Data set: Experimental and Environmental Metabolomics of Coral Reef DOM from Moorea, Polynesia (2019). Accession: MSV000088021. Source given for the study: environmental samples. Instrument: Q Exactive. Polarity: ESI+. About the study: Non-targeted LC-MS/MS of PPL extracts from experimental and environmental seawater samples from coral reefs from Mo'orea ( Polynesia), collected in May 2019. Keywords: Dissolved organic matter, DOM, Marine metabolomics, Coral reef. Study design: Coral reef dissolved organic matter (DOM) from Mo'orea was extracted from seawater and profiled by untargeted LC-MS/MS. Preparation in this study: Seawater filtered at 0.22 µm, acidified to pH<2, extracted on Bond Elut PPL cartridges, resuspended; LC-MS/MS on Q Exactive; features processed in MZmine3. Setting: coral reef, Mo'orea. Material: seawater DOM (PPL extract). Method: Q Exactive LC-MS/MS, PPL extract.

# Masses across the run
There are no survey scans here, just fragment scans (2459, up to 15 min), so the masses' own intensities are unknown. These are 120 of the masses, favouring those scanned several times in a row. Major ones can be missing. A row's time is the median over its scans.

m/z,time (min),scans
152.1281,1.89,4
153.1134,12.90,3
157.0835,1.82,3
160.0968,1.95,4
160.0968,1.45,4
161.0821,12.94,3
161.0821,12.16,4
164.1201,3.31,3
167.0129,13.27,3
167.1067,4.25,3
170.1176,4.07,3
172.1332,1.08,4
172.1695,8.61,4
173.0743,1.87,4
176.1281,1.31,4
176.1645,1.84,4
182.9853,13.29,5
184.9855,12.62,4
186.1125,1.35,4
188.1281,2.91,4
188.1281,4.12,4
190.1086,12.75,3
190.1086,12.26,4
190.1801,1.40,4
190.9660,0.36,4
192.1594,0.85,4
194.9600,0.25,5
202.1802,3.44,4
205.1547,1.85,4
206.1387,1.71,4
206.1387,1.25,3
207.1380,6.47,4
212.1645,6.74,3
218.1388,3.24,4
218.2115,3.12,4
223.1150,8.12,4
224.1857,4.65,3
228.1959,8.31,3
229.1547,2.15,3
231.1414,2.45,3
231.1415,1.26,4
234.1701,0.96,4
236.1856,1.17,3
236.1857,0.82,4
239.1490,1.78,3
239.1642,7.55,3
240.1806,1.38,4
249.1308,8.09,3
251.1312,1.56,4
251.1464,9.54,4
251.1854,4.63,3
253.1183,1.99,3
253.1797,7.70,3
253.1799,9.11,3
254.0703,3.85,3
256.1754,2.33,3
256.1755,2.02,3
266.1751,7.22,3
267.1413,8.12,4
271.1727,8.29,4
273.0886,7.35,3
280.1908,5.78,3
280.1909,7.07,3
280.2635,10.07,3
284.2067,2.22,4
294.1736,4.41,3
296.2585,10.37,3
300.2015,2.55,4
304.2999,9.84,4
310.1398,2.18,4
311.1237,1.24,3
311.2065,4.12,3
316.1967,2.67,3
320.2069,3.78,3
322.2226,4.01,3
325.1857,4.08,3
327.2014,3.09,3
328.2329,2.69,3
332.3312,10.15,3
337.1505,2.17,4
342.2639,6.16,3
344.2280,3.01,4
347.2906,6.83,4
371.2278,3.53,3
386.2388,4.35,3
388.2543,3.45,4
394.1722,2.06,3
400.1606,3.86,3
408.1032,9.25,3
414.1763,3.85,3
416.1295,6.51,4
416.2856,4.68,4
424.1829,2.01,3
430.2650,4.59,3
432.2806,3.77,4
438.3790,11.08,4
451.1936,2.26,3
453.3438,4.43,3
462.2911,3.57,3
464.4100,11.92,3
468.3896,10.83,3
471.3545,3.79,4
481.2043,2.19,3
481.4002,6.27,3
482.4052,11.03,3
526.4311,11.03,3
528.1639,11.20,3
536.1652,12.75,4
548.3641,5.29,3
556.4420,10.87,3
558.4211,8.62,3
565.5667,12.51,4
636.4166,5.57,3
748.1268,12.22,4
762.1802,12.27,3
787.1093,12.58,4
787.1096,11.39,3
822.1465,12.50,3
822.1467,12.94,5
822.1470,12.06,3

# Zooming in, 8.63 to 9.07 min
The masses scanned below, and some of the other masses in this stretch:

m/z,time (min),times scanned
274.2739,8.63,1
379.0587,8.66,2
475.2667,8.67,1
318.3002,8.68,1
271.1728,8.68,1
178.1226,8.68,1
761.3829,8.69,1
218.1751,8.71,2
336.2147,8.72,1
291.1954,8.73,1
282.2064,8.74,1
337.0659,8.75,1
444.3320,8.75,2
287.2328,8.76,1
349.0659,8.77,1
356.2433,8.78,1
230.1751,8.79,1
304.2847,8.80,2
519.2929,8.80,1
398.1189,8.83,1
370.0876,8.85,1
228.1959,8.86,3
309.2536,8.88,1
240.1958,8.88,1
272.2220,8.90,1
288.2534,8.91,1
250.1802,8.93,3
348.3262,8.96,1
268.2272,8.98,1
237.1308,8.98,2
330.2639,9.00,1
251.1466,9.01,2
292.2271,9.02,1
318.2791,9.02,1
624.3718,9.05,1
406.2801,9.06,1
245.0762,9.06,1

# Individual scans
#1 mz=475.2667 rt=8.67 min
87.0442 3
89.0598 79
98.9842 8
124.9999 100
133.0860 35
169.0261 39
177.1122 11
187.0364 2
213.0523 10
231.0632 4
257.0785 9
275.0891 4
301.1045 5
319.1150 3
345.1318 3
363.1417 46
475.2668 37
Ranked ion formulas (unconfirmed): C25H40NaO7+, score 0.27. Low-mass fragments fit 133.0860 C6H13O3+, 89.0598 C4H9O2+. Often a marker: 133.0860 (polyethylene glycol unit), 89.0598 (polyethylene glycol unit); isomers are possible.

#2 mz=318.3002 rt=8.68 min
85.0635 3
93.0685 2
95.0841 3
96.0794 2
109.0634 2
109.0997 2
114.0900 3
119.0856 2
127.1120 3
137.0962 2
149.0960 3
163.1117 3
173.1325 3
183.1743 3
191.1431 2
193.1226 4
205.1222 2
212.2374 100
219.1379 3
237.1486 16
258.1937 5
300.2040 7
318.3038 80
Ranked ion formulas (unconfirmed): C18H40NO3+, score 0.28.

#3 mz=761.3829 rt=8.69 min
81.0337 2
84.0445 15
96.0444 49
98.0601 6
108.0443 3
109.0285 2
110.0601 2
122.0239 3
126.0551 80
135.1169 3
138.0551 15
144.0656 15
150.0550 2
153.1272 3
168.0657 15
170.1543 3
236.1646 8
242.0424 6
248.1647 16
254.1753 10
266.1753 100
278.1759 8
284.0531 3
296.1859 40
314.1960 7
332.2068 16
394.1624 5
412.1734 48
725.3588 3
Low-mass fragments fit 168.0657 C8H10NO3+, 144.0656 C6H10NO3+, 138.0551 C7H8NO2+, 126.0551 C6H8NO2+, 98.0601 C5H8NO+, 96.0444 C5H6NO+, 84.0445 C4H6NO+. Often a marker: 84.0445 (glutamate or glutamine fragment); isomers are possible.

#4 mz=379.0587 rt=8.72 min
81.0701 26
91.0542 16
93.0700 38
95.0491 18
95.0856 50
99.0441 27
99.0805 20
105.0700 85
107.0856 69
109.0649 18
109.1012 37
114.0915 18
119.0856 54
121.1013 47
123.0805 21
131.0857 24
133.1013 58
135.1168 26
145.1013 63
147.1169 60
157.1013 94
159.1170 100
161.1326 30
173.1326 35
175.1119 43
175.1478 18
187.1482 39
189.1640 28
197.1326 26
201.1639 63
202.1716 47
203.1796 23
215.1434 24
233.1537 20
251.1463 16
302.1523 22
Low-mass fragments fit 173.1326 C13H17+, 161.1326 C12H17+, 159.1170 C12H15+, 157.1013 C12H13+, 147.1169 C11H15+, 145.1013 C11H13+, 135.1168 C10H15+, 133.1013 C10H13+, 131.0857 C10H11+, 123.0805 C8H11O+, 121.1013 C9H13+, 119.0856 C9H11+, 114.0915 C6H12NO+, 109.1012 C8H13+, 109.0649 C7H9O+, 107.0856 C8H11+, 105.0700 C8H9+, 99.0805 C6H11O+, 99.0441 C5H7O2+, 95.0856 C7H11+, 95.0491 C6H7O+, 93.0700 C7H9+, 91.0542 C7H7+, 81.0701 C6H9+. Often a marker: 91.0542 (benzyl or tropylium); isomers are possible.

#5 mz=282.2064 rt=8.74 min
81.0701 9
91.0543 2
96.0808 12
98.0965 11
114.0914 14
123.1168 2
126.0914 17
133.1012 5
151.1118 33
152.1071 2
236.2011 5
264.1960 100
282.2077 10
The ion is C16H28NO3+. (p = 1.00).
Peaks:
- 282.2077: C16H28NO3+ precursor
- 264.1960: C16H26NO2+ (loss of H2O)
- 236.2011: C15H26NO+ (loss of CH2O2)
- 151.1118: C10H15O+ (loss of C6H13NO2)
- 133.1012: C10H13+ (loss of C6H15NO3)
- 126.0914: C7H12NO+ (loss of C9H16O2)
- 114.0914: C6H12NO+ (loss of C10H16O2)
- 98.0965: C6H12N+ (loss of C10H16O3)
- 96.0808: C6H10N+ (loss of C10H18O3)
- 81.0701: C6H9+

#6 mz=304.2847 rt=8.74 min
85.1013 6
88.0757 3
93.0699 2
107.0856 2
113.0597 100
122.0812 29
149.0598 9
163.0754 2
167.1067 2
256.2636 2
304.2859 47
Ion formula probably C17H38NO3+. (p = 0.55).
Candidates for C17H37NO3 [M+H]+, with the chance of each:
- 0.44 N,N-bis(2-hydroxyethyl)tridecan-1-amine oxide, CCCCCCCCCCCCC[N+]([O-])(CCO)CCO
- 0.56 none of these
Peaks:
- 304.2859: C17H38NO3+ precursor
- 122.0812: C4H12NO3+ (loss of C13H26)
- 113.0597: C6H9O2+
- 85.1013: C6H13+

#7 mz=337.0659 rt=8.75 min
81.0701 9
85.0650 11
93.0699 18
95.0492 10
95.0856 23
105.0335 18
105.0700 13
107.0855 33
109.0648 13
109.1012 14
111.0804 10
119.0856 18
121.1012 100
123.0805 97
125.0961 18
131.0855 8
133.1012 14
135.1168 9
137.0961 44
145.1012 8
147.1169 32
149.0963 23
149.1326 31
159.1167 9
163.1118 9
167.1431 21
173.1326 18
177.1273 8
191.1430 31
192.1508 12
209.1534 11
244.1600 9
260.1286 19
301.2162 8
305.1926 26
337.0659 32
Low-mass fragments fit 135.1168 C10H15+, 133.1012 C10H13+, 131.0855 C10H11+, 125.0961 C8H13O+, 123.0805 C8H11O+, 121.1012 C9H13+, 119.0856 C9H11+, 111.0804 C7H11O+, 109.1012 C8H13+, 109.0648 C7H9O+, 107.0855 C8H11+, 105.0700 C8H9+, 95.0856 C7H11+, 95.0492 C6H7O+, 93.0699 C7H9+, 85.0650 C5H9O+, 81.0701 C6H9+.

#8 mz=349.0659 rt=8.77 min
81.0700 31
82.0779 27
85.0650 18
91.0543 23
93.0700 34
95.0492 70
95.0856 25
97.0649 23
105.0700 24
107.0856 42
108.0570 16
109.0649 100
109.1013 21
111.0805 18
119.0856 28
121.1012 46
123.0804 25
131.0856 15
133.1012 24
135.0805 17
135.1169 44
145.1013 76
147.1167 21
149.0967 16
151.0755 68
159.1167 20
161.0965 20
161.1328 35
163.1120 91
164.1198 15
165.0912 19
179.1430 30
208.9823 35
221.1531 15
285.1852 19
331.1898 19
Ranked ion formulas (unconfirmed): C18H18ClO3S+, score 0.10. Low-mass fragments fit 151.0755 C9H11O2+, 147.1167 C11H15+, 145.1013 C11H13+, 135.1169 C10H15+, 135.0805 C9H11O+, 133.1012 C10H13+, 131.0856 C10H11+, 123.0804 C8H11O+, 121.1012 C9H13+, 119.0856 C9H11+, 111.0805 C7H11O+, 109.1013 C8H13+, 109.0649 C7H9O+, 107.0856 C8H11+, 105.0700 C8H9+, 97.0649 C6H9O+, 95.0856 C7H11+, 95.0492 C6H7O+, 93.0700 C7H9+, 91.0543 C7H7+, 85.0650 C5H9O+, 81.0700 C6H9+. Often a marker: 91.0543 (benzyl or tropylium); isomers are possible.

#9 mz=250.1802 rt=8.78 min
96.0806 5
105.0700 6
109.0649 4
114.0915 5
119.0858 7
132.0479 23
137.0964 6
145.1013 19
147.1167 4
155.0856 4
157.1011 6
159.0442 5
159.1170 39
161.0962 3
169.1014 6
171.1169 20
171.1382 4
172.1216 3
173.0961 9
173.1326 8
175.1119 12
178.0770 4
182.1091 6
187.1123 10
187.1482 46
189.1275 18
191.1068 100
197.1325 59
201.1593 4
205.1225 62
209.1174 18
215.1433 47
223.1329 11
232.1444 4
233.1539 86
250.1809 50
The ion is C15H24NO2+. (p = 1.00).
Peaks:
- 250.1809: C15H24NO2+ precursor
- 233.1539: C15H21O2+ (loss of NH3)
- 215.1433: C15H19O+ (loss of H2O + NH3)
- 205.1225: C13H17O2+ (loss of C2H7N)
- 197.1325: C15H17+ (loss of 2 H2O + NH3)
- 191.1068: C12H15O2+ (loss of C3H9N)
- 189.1275: C13H17O+ (loss of C2H7NO)
- 187.1482: C14H19+ (loss of CH5NO2)
- 187.1123: C13H15O+
- 175.1119: C12H15O+ (loss of C3H9NO)
- 173.1326: C13H17+ (loss of C2H7NO2)
- 173.0961: C12H13O+
- 171.1169: C13H15+
- 169.1014: C13H13+
- 159.1170: C12H15+ (loss of C3H9NO2)
- 157.1011: C12H13+
- 147.1167: C11H15+ (loss of C4H9NO2)
- 145.1013: C11H13+ (loss of C4H11NO2)
- 137.0964: C9H13O+ (loss of C6H11NO)
- 119.0858: C9H11+ (loss of C6H13NO2)
- 109.0649: C7H9O+ (loss of C8H15NO)
- 105.0700: C8H9+ (loss of C7H15NO2)

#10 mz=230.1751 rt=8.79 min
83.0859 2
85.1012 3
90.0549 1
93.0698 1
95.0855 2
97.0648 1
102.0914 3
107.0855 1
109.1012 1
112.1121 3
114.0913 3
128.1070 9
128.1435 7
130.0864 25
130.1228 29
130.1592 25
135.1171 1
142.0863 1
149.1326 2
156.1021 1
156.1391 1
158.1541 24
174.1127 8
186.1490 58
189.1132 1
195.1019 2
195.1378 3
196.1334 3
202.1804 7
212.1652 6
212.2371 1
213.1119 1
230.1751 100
Likely formula C12H23NO3 ([M+H]+, ion C12H24NO3+). (p = 0.78).
Peaks:
- 230.1751: C12H24NO3+ precursor
- 212.1652: C12H22NO2+ (loss of H2O)
- 202.1804: C11H24NO2+ (loss of CO)
- 196.1334: C11H18NO2+
- 195.1378: C12H19O2+ (loss of H2O + NH3)
- 186.1490: C10H20NO2+ (loss of C2H4O)
- 174.1127: C8H16NO3+ (loss of C4H8)
- 158.1541: C9H20NO+ (loss of C3H4O2)
- 130.1592: C8H20N+ (loss of C4H4O3)
- 130.1228: C7H16NO+ (loss of C5H8O2)
- 130.0864: C6H12NO2+ (loss of C6H12O)
- 128.1435: C8H18N+ (loss of C4H6O3)
- 128.1070: C7H14NO+ (loss of C5H10O2)
- 114.0913: C6H12NO+ (loss of C6H12O2)
- 112.1121: C7H14N+ (loss of C5H10O3)
- 102.0914: C5H12NO+ (loss of C7H12O2)
- 95.0855: C7H11+ (loss of C5H13NO3)
- 85.1012: C6H13+ (loss of C6H11NO3)

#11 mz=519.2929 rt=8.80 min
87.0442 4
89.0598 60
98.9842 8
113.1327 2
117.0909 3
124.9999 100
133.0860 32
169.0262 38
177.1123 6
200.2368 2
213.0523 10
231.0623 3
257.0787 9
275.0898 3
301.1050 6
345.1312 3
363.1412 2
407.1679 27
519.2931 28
Ranked ion formulas (unconfirmed): C27H44NaO8+, score 0.31. Low-mass fragments fit 133.0860 C6H13O3+, 89.0598 C4H9O2+. Often a marker: 133.0860 (polyethylene glycol unit), 89.0598 (polyethylene glycol unit); isomers are possible.

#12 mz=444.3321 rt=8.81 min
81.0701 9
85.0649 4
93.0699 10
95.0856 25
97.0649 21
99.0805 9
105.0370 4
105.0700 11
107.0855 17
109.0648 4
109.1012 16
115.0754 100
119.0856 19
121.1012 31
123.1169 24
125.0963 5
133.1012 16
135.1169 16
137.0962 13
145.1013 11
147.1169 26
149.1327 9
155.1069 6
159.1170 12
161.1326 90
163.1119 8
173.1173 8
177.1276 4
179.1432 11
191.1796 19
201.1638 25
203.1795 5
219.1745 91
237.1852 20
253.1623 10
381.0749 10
Likely formula C24H42O6 ([M+NH4]+, ion C24H46NO6+). (p = 0.97).
Peaks:
- 237.1852: C15H25O2+
- 219.1745: C15H23O+
- 203.1795: C15H23+
- 201.1638: C15H21+
- 191.1796: C14H23+
- 179.1432: C12H19O+
- 177.1276: C12H17O+
- 173.1173: C9H17O3+
- 163.1119: C11H15O+
- 161.1326: C12H17+
- 159.1170: C12H15+
- 155.1069: C9H15O2+
- 149.1327: C11H17+
- 147.1169: C11H15+
- 145.1013: C11H13+
- 137.0962: C9H13O+
- 135.1169: C10H15+
- 133.1012: C10H13+
- 125.0963: C8H13O+
- 123.1169: C9H15+
- 121.1012: C9H13+
- 119.0856: C9H11+
- 115.0754: C6H11O2+
- 109.1012: C8H13+
- 109.0648: C7H9O+
- 107.0855: C8H11+
- 105.0700: C8H9+
- 99.0805: C6H11O+
- 97.0649: C6H9O+
- 95.0856: C7H11+
- 93.0699: C7H9+
- 85.0649: C5H9O+
- 81.0701: C6H9+

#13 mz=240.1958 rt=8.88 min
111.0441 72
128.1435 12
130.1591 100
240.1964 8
Likely formula C14H25NO2 ([M+H]+, ion C14H26NO2+). (p = 0.92).
Candidates for C14H25NO2 [M+H]+, with the chance of each:
- 0.45 [5-[(octylamino)methyl]furan-2-yl]methanol, CCCCCCCCNCc1ccc(CO)o1
- 0.24 [5-[(dibutylamino)methyl]furan-2-yl]methanol, CCCCN(CCCC)Cc1ccc(CO)o1
- 0.04 [5-[[bis(2-methylpropyl)amino]methyl]furan-2-yl]methanol, CC(C)CN(Cc1ccc(CO)o1)CC(C)C
- 0.27 none of these
Peaks:
- 240.1964: C14H26NO2+ precursor
- 130.1591: C8H20N+ (loss of C6H6O2)
- 128.1435: C8H18N+ (loss of C6H8O2)
- 111.0441: C6H7O2+ (loss of C8H19N)

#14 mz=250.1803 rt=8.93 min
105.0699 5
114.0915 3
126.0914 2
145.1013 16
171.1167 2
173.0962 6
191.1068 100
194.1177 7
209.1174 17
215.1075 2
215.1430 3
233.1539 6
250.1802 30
The ion is C15H24NO2+. (p = 1.00).
Peaks:
- 250.1802: C15H24NO2+ precursor
- 233.1539: C15H21O2+ (loss of NH3)
- 194.1177: C11H16NO2+ (loss of C4H8)
- 191.1068: C12H15O2+ (loss of C3H9N)
- 173.0962: C12H13O+
- 145.1013: C11H13+ (loss of C4H11NO2)
- 105.0699: C8H9+ (loss of C7H15NO2)

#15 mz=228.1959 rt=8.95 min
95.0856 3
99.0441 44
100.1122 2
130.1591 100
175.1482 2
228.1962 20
Likely formula C13H25NO2 ([M+H]+, ion C13H26NO2+). (p = 0.90).
Candidates for C13H25NO2 [M+H]+, with the chance of each:
- 0.35 N-octyl-4-oxopentanamide, CCCCCCCCNC(=O)CCC(C)=O
- 0.65 none of these
Peaks:
- 228.1962: C13H26NO2+ precursor
- 130.1591: C8H20N+ (loss of C5H6O2)
- 99.0441: C5H7O2+ (loss of C8H19N)

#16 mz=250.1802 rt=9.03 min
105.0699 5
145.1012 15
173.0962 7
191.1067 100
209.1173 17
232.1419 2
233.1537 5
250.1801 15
The ion is C15H24NO2+. (p = 1.00).
Peaks:
- 250.1801: C15H24NO2+ precursor
- 233.1537: C15H21O2+ (loss of NH3)
- 191.1067: C12H15O2+ (loss of C3H9N)
- 173.0962: C12H13O+
- 145.1012: C11H13+ (loss of C4H11NO2)
- 105.0699: C8H9+ (loss of C7H15NO2)

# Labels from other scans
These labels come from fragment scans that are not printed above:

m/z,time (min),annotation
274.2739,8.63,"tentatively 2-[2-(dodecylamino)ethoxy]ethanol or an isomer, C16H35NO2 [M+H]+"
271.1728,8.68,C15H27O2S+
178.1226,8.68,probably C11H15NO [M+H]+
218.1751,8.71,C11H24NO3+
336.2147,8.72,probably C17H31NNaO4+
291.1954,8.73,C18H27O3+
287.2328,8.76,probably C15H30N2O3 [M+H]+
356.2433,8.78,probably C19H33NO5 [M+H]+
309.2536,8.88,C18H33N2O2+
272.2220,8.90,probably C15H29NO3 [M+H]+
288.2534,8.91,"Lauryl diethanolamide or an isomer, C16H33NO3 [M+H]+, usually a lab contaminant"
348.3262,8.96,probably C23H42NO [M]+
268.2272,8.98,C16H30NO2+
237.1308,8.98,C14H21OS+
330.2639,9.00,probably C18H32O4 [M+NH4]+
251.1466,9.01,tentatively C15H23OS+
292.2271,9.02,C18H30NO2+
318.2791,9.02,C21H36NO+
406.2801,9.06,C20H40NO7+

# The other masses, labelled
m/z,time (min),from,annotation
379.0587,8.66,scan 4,unlabelled
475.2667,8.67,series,"probably a PEG-type polymer or detergent, one of a series with steps of C2H4O"
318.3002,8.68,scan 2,unlabelled
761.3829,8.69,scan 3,unlabelled
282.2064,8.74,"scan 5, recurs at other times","C16H28NO3+ (perhaps background, or a peak's tail)"
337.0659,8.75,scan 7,unlabelled
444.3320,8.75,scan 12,probably C24H42O6 [M+NH4]+
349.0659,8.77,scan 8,unlabelled
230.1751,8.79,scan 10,probably C12H23NO3 [M+H]+
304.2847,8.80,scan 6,tentatively C17H38NO3+
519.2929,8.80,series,"probably a PEG-type polymer or detergent, one of a series with steps of C2H4O"
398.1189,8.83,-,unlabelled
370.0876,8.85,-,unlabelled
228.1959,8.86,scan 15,probably C13H25NO2 [M+H]+
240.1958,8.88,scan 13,probably C14H25NO2 [M+H]+
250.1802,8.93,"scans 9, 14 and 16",C15H24NO2+
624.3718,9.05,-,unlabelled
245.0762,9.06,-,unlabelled